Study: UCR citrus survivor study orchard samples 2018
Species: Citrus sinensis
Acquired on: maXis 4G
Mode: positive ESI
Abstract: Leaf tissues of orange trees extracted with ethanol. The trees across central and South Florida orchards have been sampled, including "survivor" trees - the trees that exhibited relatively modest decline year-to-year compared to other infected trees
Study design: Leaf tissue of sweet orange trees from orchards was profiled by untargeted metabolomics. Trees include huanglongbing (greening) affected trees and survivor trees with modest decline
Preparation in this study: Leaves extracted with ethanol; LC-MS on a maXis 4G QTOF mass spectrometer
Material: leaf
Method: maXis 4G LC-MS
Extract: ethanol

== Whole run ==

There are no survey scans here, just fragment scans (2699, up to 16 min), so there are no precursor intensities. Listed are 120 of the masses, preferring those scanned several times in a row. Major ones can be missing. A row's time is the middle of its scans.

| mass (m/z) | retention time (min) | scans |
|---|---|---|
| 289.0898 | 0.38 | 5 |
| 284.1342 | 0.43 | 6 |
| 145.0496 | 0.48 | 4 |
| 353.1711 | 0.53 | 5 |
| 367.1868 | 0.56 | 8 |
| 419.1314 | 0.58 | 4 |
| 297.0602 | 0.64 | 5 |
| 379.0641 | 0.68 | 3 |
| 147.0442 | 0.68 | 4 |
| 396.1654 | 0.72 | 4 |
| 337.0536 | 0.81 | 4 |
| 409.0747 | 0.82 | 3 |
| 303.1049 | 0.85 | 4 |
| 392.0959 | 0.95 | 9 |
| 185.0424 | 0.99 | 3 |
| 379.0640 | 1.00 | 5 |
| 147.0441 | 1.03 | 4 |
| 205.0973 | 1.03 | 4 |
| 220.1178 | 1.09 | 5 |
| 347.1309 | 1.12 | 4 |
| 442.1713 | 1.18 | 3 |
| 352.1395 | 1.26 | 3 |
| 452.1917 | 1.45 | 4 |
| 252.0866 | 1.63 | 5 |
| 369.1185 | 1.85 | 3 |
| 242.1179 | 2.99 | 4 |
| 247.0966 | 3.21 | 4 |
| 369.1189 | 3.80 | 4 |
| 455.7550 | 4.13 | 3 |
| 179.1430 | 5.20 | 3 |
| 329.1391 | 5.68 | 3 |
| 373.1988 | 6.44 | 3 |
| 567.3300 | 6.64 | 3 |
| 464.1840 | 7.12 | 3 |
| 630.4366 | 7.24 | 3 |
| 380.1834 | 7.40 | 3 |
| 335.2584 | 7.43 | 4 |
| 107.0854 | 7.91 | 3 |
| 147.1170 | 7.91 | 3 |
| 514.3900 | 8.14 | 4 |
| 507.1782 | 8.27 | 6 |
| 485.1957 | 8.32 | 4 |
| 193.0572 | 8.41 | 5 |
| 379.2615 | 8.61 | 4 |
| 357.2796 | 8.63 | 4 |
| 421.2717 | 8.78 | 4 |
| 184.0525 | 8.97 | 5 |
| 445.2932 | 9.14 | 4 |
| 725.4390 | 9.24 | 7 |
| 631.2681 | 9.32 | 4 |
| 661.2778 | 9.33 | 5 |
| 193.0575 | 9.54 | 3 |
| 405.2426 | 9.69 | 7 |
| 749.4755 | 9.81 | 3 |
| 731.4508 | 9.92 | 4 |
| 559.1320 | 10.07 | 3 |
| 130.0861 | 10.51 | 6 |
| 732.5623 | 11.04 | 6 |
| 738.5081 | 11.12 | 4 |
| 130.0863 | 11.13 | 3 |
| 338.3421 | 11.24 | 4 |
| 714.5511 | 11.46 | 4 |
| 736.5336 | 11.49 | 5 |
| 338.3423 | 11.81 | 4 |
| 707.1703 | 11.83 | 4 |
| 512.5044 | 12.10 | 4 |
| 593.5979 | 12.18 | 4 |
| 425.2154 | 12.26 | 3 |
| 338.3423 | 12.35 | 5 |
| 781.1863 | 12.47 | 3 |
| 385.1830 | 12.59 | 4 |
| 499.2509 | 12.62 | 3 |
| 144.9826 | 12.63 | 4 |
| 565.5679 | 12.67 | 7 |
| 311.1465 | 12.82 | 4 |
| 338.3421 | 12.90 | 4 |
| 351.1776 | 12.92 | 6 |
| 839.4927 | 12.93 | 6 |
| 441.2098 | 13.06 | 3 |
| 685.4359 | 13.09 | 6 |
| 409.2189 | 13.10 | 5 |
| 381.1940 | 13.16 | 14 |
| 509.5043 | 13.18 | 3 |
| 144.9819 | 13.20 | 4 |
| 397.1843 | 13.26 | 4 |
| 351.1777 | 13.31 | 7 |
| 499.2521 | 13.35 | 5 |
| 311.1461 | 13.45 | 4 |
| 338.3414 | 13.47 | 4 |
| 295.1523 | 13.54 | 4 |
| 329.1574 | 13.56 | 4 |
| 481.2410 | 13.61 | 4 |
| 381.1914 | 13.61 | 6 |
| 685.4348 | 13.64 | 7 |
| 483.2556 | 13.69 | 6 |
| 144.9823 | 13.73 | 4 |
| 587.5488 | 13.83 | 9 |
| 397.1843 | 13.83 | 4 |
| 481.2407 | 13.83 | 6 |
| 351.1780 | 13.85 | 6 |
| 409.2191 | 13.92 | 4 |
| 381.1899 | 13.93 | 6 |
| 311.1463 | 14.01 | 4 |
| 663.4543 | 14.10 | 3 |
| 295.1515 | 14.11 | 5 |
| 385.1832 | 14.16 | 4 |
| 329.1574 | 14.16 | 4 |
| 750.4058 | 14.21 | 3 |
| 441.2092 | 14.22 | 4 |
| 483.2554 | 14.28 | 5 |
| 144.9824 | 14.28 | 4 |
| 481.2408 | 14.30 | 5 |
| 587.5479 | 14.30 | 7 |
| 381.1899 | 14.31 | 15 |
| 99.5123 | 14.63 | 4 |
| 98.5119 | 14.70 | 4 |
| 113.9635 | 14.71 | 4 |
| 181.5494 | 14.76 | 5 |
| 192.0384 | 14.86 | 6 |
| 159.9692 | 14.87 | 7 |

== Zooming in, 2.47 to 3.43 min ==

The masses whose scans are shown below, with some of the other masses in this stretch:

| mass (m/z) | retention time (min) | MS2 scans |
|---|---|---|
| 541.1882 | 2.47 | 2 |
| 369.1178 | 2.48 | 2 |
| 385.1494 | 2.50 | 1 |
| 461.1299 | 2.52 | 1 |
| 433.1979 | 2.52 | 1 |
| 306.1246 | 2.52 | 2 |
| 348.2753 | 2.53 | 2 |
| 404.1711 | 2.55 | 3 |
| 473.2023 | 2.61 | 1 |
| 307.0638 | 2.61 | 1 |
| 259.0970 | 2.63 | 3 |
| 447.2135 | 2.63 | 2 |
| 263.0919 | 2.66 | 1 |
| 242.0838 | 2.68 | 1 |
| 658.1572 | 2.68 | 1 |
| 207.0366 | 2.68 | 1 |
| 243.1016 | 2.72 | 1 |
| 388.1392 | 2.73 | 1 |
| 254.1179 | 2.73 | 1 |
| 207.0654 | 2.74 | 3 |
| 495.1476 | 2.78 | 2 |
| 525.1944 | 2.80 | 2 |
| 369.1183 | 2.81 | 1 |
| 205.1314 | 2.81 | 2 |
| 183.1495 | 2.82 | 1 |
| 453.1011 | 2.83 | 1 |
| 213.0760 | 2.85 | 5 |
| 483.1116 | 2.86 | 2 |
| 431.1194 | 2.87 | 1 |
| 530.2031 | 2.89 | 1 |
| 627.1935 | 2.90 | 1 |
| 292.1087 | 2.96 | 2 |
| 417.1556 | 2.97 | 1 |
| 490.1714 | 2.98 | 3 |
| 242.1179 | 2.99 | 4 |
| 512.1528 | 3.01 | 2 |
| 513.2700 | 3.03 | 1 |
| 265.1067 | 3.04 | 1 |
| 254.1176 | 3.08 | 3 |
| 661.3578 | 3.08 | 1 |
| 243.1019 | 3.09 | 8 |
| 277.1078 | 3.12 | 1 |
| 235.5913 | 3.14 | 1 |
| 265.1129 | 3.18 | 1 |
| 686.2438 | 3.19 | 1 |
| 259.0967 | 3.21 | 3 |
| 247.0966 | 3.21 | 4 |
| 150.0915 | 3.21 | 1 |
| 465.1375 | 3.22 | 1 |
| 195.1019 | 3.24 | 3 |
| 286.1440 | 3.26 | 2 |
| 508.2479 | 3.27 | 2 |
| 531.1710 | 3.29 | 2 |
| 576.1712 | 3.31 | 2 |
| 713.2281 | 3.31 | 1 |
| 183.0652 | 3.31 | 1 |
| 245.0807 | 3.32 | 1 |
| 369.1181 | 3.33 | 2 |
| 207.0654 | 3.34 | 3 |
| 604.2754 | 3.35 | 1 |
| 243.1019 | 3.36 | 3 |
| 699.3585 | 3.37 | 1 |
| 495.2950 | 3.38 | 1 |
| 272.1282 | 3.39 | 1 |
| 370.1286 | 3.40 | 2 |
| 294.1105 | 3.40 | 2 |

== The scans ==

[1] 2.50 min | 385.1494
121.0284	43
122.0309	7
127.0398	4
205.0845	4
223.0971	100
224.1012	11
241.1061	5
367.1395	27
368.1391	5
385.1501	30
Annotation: Ion formula C18H25O9+; adduct and structure open.
Annotated peaks: 385.1501 C18H25O9+ (precursor) | 367.1395 C18H23O8+ loss of H2O | 241.1061 C12H17O5+ | 223.0971 C12H15O4+ | 127.0398 C6H7O3+ | 121.0284 C7H5O2+

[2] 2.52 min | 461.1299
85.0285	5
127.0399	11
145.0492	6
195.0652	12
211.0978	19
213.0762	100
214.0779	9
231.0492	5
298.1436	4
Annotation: Likely formula C19H24O13 ([M+H]+, ion C19H25O13+).
Annotated peaks: 231.0492 C9H11O7+ | 213.0762 C10H13O5+ | 195.0652 C10H11O4+ | 145.0492 C6H9O4+ | 127.0399 C6H7O3+ | 85.0285 C4H5O2+

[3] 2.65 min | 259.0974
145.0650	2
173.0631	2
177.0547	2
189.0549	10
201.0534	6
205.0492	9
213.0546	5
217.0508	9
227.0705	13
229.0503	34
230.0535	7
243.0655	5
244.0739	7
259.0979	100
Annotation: Likely formula C15H14O4 ([M+H]+, ion C15H15O4+). Likely class: Coumarins and derivatives.
Possible structures for C15H14O4 [M+H]+ (probability): Xanthoxyletin, COc1c2c(cc3oc(=O)ccc13)OC(C)(C)C=C2 (0.24) | 5-Methoxyseselin, COc1cc2c(c3oc(=O)ccc13)C=CC(C)(C)O2 (0.07) | not listed (0.69)
Annotated peaks: 259.0979 C15H15O4+ (precursor) | 244.0739 C14H12O4+• | 243.0655 C14H11O4+ loss of CH4 | 229.0503 C13H9O4+ loss of C2H6 | 227.0705 C14H11O3+ loss of CH4O | 213.0546 C13H9O3+ loss of C2H6O | 205.0492 C11H9O4+ loss of C4H6 | 189.0549 C11H9O3+ loss of C4H6O | 177.0547 C10H9O3+ loss of C5H6O | 145.0650 C10H9O+

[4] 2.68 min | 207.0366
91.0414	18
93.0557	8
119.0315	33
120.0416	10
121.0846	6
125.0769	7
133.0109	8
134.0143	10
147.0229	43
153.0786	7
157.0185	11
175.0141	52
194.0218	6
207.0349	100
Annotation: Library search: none. No confident formula.

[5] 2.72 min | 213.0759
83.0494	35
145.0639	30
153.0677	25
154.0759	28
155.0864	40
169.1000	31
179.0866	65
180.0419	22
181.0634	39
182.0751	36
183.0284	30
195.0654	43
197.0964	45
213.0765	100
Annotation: Tentative composition C10H13O5+. A better scan would help confirm this. Some main peaks are unassigned, so the spectrum may be mixed.

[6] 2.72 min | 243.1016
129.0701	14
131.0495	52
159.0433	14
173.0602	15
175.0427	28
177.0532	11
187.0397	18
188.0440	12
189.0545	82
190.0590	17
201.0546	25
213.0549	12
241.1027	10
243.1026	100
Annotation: Ion formula C15H15O3+; adduct and structure open. Likely class: Coumarins and derivatives.
Annotated peaks: 243.1026 C15H15O3+ (precursor) | 213.0549 C13H9O3+ loss of C2H6 | 201.0546 C12H9O3+ loss of C3H6 | 189.0545 C11H9O3+ loss of C4H6 | 187.0397 C11H7O3+ loss of C4H8 | 173.0602 C11H9O2+ loss of C4H6O | 159.0433 C10H7O2+ loss of C5H8O | 131.0495 C9H7O+ | 129.0701 C10H9+

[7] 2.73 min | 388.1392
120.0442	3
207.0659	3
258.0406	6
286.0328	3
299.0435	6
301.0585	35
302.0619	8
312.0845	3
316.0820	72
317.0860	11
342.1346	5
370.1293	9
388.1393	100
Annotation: Likely formula C20H21NO7 ([M+H]+, ion C20H22NO7+). Likely class: Quinolines and derivatives.
Possible structures for C20H21NO7 [M+H]+ (probability): Dihydroxycitracridone I, COc1c(O)ccc2c(=O)c3c(O)cc4c(c3n(C)c12)C(O)C(O)C(C)(C)O4 (0.11) | not listed (0.89)
Annotated peaks: 388.1393 C20H22NO7+ (precursor) | 370.1293 C20H20NO6+ loss of H2O | 342.1346 C19H20NO5+ loss of CH2O2 | 316.0820 C16H14NO6+ loss of C4H8O | 301.0585 C15H11NO6+• | 258.0406 C13H8NO5+ | 207.0659 C11H11O4+ | 120.0442 C7H6NO+

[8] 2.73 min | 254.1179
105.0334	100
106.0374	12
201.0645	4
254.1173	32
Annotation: Tentative composition C16H16NO2+. A better scan would help confirm this.
Annotated peaks: 254.1173 C16H16NO2+ (precursor) | 105.0334 C7H5O+

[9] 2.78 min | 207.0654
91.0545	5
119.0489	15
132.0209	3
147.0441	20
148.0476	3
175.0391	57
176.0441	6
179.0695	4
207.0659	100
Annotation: Ion formula C11H11O4+; adduct and structure open. Likely class: Cinnamic acids and derivatives.
Annotated peaks: 207.0659 C11H11O4+ (precursor) | 179.0695 C10H11O3+ loss of CO | 175.0391 C10H7O3+ loss of CH4O | 147.0441 C9H7O2+ loss of C2H4O2 | 119.0489 C8H7O+ loss of C3H4O3 | 91.0545 C7H7+

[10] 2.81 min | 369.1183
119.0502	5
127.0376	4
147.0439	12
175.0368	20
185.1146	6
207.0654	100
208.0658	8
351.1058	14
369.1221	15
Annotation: Likely formula C17H20O9 ([M+H]+, ion C17H21O9+).
Annotated peaks: 369.1221 C17H21O9+ (precursor) | 351.1058 C17H19O8+ loss of H2O | 207.0654 C11H11O4+ | 147.0439 C9H7O2+

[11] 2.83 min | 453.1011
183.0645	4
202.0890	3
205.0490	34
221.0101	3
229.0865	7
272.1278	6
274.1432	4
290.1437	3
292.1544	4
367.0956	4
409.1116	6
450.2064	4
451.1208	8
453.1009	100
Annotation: Likely formula C18H22O12 ([M+Na]+, ion C18H22NaO12+). Another ion of the same compound would help confirm this.
Annotated peaks: 453.1009 C18H22NaO12+ (precursor) | 409.1116 C17H22NaO10+ loss of CO2 | 229.0865 C14H13O3+ | 205.0490 C11H9O4+ | 183.0645 C9H11O4+

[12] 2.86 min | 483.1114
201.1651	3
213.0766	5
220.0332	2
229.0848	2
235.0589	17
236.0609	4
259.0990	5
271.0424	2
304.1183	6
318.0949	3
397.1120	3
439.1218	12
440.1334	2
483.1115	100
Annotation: Tentative composition C19H24NaO13+. Another ion of the same compound would help confirm this.
Annotated peaks: 483.1115 C19H24NaO13+ (precursor) | 439.1218 C18H24NaO11+ loss of CO2 | 318.0949 C13H18O9+• | 271.0424 C9H12NaO8+ | 235.0589 C10H12NaO5+ | 229.0848 C12H14NaO3+ | 213.0766 C10H13O5+

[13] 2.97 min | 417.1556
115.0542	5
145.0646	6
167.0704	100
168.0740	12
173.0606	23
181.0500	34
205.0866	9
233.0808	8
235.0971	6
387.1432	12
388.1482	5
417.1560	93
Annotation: Ion formula C22H25O8+; adduct and structure open.
Possible structures for C22H26O9 [M+H-H2O]+ (probability): Ciwujiatone, COc1cc(C(=O)C2COC(c3cc(OC)c(O)c(OC)c3)C2CO)cc(OC)c1O (0.34) | not listed (0.66)
Annotated peaks: 417.1560 C22H25O8+ (precursor) | 387.1432 C21H23O7+ loss of CH2O | 235.0971 C13H15O4+ | 233.0808 C13H13O4+ | 205.0866 C12H13O3+ | 181.0500 C9H9O4+ | 173.0606 C11H9O2+ | 167.0704 C9H11O3+ | 145.0646 C10H9O+ | 115.0542 C9H7+

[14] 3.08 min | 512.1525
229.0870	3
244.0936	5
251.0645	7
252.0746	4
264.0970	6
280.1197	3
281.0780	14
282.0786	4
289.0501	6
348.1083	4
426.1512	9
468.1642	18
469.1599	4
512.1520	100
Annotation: Likely formula C24H27NO10 ([M+Na]+, ion C24H27NNaO10+). A better scan would help confirm this.
Annotated peaks: 512.1520 C24H27NNaO10+ (precursor) | 468.1642 C23H27NNaO8+ loss of CO2 | 426.1512 C21H25NNaO7+ loss of C3H2O3 | 348.1083 C17H18NO7+ | 281.0780 C15H14NaO4+ | 264.0970 C12H17NaO5+• | 252.0746 C14H13NaO3+• | 244.0936 C12H15NNaO3+ | 229.0870 C14H13O3+

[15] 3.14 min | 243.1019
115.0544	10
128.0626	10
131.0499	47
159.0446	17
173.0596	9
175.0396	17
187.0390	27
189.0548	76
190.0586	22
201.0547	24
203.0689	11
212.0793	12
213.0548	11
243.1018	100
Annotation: Ion formula C15H15O3+; adduct and structure open. Likely class: Coumarins and derivatives.
Annotated peaks: 243.1018 C15H15O3+ (precursor) | 213.0548 C13H9O3+ loss of C2H6 | 201.0547 C12H9O3+ loss of C3H6 | 189.0548 C11H9O3+ loss of C4H6 | 187.0390 C11H7O3+ loss of C4H8 | 175.0396 C10H7O3+ loss of C5H8 | 173.0596 C11H9O2+ loss of C4H6O | 159.0446 C10H7O2+ loss of C5H8O | 131.0499 C9H7O+ | 128.0626 C10H8+• | 115.0544 C9H7+

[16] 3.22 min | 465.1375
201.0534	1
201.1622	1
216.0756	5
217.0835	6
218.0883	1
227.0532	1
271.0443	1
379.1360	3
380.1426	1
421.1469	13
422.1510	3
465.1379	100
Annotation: Likely formula C20H26O11 ([M+Na]+, ion C20H26NaO11+).
Possible structures for C20H26O11 [M+Na]+ (probability): CC=Cc1cc(OC)c(OC2OC(COC(=O)CC(=O)O)C(O)C(O)C2O)c(OC)c1 (in silico) (0.18) | not listed (0.82)
Annotated peaks: 465.1379 C20H26NaO11+ (precursor) | 421.1469 C19H26NaO9+ loss of CO2 | 379.1360 C17H24NaO8+ loss of C3H2O3 | 271.0443 C11H11O8+ | 227.0532 C8H12NaO6+ | 217.0835 C11H14NaO3+ | 216.0756 C11H13NaO3+•

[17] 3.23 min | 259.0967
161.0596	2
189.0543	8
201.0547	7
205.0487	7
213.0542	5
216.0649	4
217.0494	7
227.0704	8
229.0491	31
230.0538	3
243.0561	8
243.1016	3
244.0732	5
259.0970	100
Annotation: Ion formula C15H15O4+; adduct and structure open.
Annotated peaks: 259.0970 C15H15O4+ (precursor) | 244.0732 C14H12O4+• | 229.0491 C13H9O4+ loss of C2H6 | 227.0704 C14H11O3+ loss of CH4O | 217.0494 C12H9O4+ loss of C3H6 | 213.0542 C13H9O3+ loss of C2H6O | 205.0487 C11H9O4+ loss of C4H6 | 201.0547 C12H9O3+ loss of C3H6O | 189.0543 C11H9O3+ loss of C4H6O | 161.0596 C10H9O2+ loss of C5H6O2

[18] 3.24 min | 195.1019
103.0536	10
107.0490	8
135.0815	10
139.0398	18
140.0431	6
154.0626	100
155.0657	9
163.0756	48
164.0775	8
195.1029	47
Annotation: [M+H]+ of 4-Allyl-2,6-dimethoxyphenol (C11H14O3); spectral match. C=CCc1cc(OC)c(O)c(OC)c1. Class: Benzenoids / Phenols.
Annotated peaks: 195.1029 C11H15O3+ (precursor) | 163.0756 C10H11O2+ loss of CH4O | 154.0626 C8H10O3+• | 139.0398 C7H7O3+ loss of C4H8 | 107.0490 C7H7O+ hydroxybenzyl | 103.0536 C8H7+ loss of C3H8O3

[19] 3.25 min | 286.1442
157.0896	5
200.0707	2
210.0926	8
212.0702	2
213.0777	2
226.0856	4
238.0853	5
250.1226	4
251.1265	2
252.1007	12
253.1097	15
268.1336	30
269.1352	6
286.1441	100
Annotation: Likely formula C17H19NO3 ([M+H]+, ion C17H20NO3+).
Annotated peaks: 286.1441 C17H20NO3+ (precursor) | 268.1336 C17H18NO2+ loss of H2O | 253.1097 C16H15NO2+• | 250.1226 C17H16NO+ loss of 2 H2O | 238.0853 C15H12NO2+ | 226.0856 C14H12NO2+ loss of C3H8O | 212.0702 C13H10NO2+ loss of C4H10O | 200.0707 C12H10NO2+ loss of C5H10O | 157.0896 C11H11N+•

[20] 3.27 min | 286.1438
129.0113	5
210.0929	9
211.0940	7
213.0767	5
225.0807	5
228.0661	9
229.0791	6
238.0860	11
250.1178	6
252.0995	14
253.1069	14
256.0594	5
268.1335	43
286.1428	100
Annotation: Likely formula C17H19NO3 ([M+H]+, ion C17H20NO3+).

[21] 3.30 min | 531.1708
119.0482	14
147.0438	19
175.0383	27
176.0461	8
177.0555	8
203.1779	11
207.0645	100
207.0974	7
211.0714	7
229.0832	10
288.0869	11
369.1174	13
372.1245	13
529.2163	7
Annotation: Likely formula C23H30O14 ([M+H]+, ion C23H31O14+). Likely class: Cinnamic acids and derivatives.
Annotated peaks: 369.1174 C17H21O9+ | 207.0645 C11H11O4+ | 177.0555 C10H9O3+ | 175.0383 C10H7O3+ | 147.0438 C9H7O2+ | 119.0482 C8H7O+

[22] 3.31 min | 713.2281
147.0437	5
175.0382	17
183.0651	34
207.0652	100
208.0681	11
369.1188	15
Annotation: Ion formula C32H41O18+; adduct and structure open.
Annotated peaks: 369.1188 C17H21O9+ | 207.0652 C11H11O4+ | 183.0651 C9H11O4+ | 175.0382 C10H7O3+ | 147.0437 C9H7O2+

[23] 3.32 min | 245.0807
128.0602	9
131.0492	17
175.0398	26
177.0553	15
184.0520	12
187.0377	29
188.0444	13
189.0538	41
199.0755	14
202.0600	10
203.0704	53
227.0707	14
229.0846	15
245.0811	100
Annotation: Likely formula C14H12O4 ([M+H]+, ion C14H13O4+).
Possible structures for C14H12O4 [M+H]+ (probability): 7-methoxy-8-[(E)-3-oxobut-1-enyl]chromen-2-one, COc1ccc2ccc(=O)oc2c1C=CC(C)=O (0.10) | Suberenone, COc1cc2oc(=O)ccc2cc1C=CC(C)=O (0.04) | not listed (0.86)
Annotated peaks: 245.0811 C14H13O4+ (precursor) | 227.0707 C14H11O3+ loss of H2O | 203.0704 C12H11O3+ loss of C2H2O | 199.0755 C13H11O2+ loss of CH2O2 | 189.0538 C11H9O3+ loss of C3H4O | 184.0520 C12H8O2+• | 177.0553 C10H9O3+ loss of C4H4O | 175.0398 C10H7O3+ loss of C4H6O | 131.0492 C9H7O+

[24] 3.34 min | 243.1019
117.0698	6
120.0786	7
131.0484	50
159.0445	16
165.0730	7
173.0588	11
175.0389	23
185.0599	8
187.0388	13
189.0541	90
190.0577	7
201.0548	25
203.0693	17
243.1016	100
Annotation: Ion formula C15H15O3+; adduct and structure open. Likely class: Coumarins and derivatives.
Annotated peaks: 243.1016 C15H15O3+ (precursor) | 203.0693 C12H11O3+ loss of C3H4 | 201.0548 C12H9O3+ loss of C3H6 | 189.0541 C11H9O3+ loss of C4H6 | 187.0388 C11H7O3+ loss of C4H8 | 185.0599 C12H9O2+ loss of C3H6O | 175.0389 C10H7O3+ loss of C5H8 | 159.0445 C10H7O2+ loss of C5H8O | 131.0484 C9H7O+ | 117.0698 C9H9+

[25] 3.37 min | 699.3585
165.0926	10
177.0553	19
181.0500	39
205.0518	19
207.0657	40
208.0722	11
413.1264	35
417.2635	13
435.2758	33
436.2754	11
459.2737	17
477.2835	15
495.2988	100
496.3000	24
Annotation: Tentative composition C35H55O14+. A better scan would help confirm this.

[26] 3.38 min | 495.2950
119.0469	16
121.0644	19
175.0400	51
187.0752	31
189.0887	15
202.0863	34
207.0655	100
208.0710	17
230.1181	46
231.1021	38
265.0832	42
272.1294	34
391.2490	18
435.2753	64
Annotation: Tentative composition C27H43O8+.
Annotated peaks: 435.2753 C25H39O6+ loss of C2H4O2 | 391.2490 C23H35O5+ | 231.1021 C14H15O3+ | 207.0655 C11H11O4+ | 187.0752 C12H11O2+ | 175.0400 C10H7O3+ | 121.0644 C8H9O+

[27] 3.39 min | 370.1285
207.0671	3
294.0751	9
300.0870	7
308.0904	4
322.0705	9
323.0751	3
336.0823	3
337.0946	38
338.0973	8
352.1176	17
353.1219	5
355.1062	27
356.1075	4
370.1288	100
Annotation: Likely formula C20H19NO6 ([M+H]+, ion C20H20NO6+).
Annotated peaks: 370.1288 C20H20NO6+ (precursor) | 355.1062 C19H17NO6+• | 352.1176 C20H18NO5+ loss of H2O | 337.0946 C19H15NO5+• | 322.0705 C18H12NO5+ | 308.0904 C18H14NO4+ loss of C2H6O2 | 300.0870 C16H14NO5+ loss of C4H6O | 294.0751 C17H12NO4+ loss of C3H8O2

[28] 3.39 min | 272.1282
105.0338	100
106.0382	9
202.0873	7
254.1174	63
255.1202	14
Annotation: Likely formula C16H17NO3 ([M+H]+, ion C16H18NO3+).
Possible structures for C16H17NO3 [M+H]+ (probability): Tembamide, COc1ccc(C(O)CNC(=O)c2ccccc2)cc1 (0.45) | [3-[1-hydroxy-2-(methylamino)ethyl]phenyl] benzoate, CNCC(O)c1cccc(OC(=O)c2ccccc2)c1 (0.04) | not listed (0.51)
Annotated peaks: 254.1174 C16H16NO2+ loss of H2O | 202.0873 C12H12NO2+ loss of C4H6O | 105.0338 C7H5O+

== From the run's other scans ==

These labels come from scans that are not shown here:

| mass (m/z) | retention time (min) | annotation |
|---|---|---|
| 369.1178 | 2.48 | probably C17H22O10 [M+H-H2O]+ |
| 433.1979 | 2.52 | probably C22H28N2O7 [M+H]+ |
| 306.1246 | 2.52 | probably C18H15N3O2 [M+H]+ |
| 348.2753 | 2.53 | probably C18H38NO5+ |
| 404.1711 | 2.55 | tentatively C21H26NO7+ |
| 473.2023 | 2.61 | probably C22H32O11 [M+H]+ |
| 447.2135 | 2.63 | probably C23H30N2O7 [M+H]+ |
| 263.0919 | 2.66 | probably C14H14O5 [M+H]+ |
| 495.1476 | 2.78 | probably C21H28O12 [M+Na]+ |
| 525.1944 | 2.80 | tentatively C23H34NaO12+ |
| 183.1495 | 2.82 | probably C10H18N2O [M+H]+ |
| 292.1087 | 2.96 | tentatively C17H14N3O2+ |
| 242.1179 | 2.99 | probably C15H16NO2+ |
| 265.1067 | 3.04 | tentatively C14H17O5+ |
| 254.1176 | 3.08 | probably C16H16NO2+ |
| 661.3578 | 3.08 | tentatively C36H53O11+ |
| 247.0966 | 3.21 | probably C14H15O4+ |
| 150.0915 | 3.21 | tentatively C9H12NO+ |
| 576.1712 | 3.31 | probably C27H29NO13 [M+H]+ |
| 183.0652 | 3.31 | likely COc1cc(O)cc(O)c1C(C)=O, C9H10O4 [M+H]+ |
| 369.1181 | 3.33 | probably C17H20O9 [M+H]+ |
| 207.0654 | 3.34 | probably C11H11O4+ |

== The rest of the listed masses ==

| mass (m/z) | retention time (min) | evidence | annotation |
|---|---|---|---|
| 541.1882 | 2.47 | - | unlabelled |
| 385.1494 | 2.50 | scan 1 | C18H25O9+ |
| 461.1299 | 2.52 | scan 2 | probably C19H24O13 [M+H]+ |
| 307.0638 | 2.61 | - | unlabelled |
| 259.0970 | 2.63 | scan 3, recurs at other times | probably C15H14O4 [M+H]+ (perhaps background, or a peak's tail) |
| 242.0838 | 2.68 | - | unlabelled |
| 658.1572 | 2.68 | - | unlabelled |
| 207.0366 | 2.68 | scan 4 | unlabelled |
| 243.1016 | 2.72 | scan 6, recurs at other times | C15H15O3+ (perhaps background, or a peak's tail) |
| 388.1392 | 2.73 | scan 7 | probably C20H21NO7 [M+H]+ |
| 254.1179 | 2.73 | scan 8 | tentatively C16H16NO2+ |
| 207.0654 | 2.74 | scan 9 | C11H11O4+ |
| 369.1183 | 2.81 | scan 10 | probably C17H20O9 [M+H]+ |
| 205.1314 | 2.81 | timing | probably [M+Na]+ of the molecule that gives 183.1495 (C10H18N2O) |
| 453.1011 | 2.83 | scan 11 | probably C18H22O12 [M+Na]+ |
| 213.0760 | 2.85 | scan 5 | tentatively C10H13O5+ (the spectrum may be mixed) |
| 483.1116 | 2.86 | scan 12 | tentatively C19H24NaO13+ |
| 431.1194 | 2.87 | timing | probably [M+H]+ of the molecule that gives 453.1011 (C18H22O12) |
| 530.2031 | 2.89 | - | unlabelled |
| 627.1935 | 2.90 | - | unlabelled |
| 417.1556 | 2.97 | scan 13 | C22H25O8+ |
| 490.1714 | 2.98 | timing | probably [M+H]+ of the molecule that gives 512.1528 (C24H27NO10) |
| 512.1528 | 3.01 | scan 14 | probably C24H27NO10 [M+Na]+ |
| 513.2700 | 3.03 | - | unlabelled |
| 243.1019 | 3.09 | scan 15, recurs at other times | C15H15O3+ (perhaps background, or a peak's tail) |
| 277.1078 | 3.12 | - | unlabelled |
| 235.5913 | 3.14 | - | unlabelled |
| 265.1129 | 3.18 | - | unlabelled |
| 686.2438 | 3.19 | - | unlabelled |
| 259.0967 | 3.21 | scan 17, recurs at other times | C15H15O4+ (perhaps background, or a peak's tail) |
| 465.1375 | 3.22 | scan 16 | probably C20H26O11 [M+Na]+ |
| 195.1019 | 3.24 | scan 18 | putatively 4-Allyl-2,6-dimethoxyphenol, C11H14O3 [M+H]+ |
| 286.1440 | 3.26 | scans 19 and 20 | probably C17H19NO3 [M+H]+ |
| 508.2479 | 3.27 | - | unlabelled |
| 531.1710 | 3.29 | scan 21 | probably C23H30O14 [M+H]+ |
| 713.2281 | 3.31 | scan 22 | C32H41O18+ |
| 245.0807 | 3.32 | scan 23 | probably C14H12O4 [M+H]+ |
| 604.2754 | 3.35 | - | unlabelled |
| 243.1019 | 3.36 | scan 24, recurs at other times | C15H15O3+ (perhaps background, or a peak's tail) |
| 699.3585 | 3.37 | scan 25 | tentatively C35H55O14+ |
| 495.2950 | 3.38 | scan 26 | tentatively C27H43O8+ |
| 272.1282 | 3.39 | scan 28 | probably C16H17NO3 [M+H]+ |
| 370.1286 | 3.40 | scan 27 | probably C20H19NO6 [M+H]+ |
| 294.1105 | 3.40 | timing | probably [M+Na]+ of the molecule that gives 272.1282 (C16H17NO3) |

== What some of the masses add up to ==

- At 2.82 min, 2 masses probably come from one molecule, C10H18N2O: 183.1495 [M+H]+ and 205.1314 [M+Na]+.
- At 2.83 min, 2 masses probably come from one molecule, C18H22O12: 453.1011 [M+Na]+ and 431.1194 [M+H]+.
- At 3.01 min, 2 masses probably come from one molecule, C24H27NO10: 512.1528 [M+Na]+ and 490.1714 [M+H]+.
- At 3.39 min, 2 masses probably come from one molecule, C16H17NO3: 272.1282 [M+H]+ and 294.1105 [M+Na]+.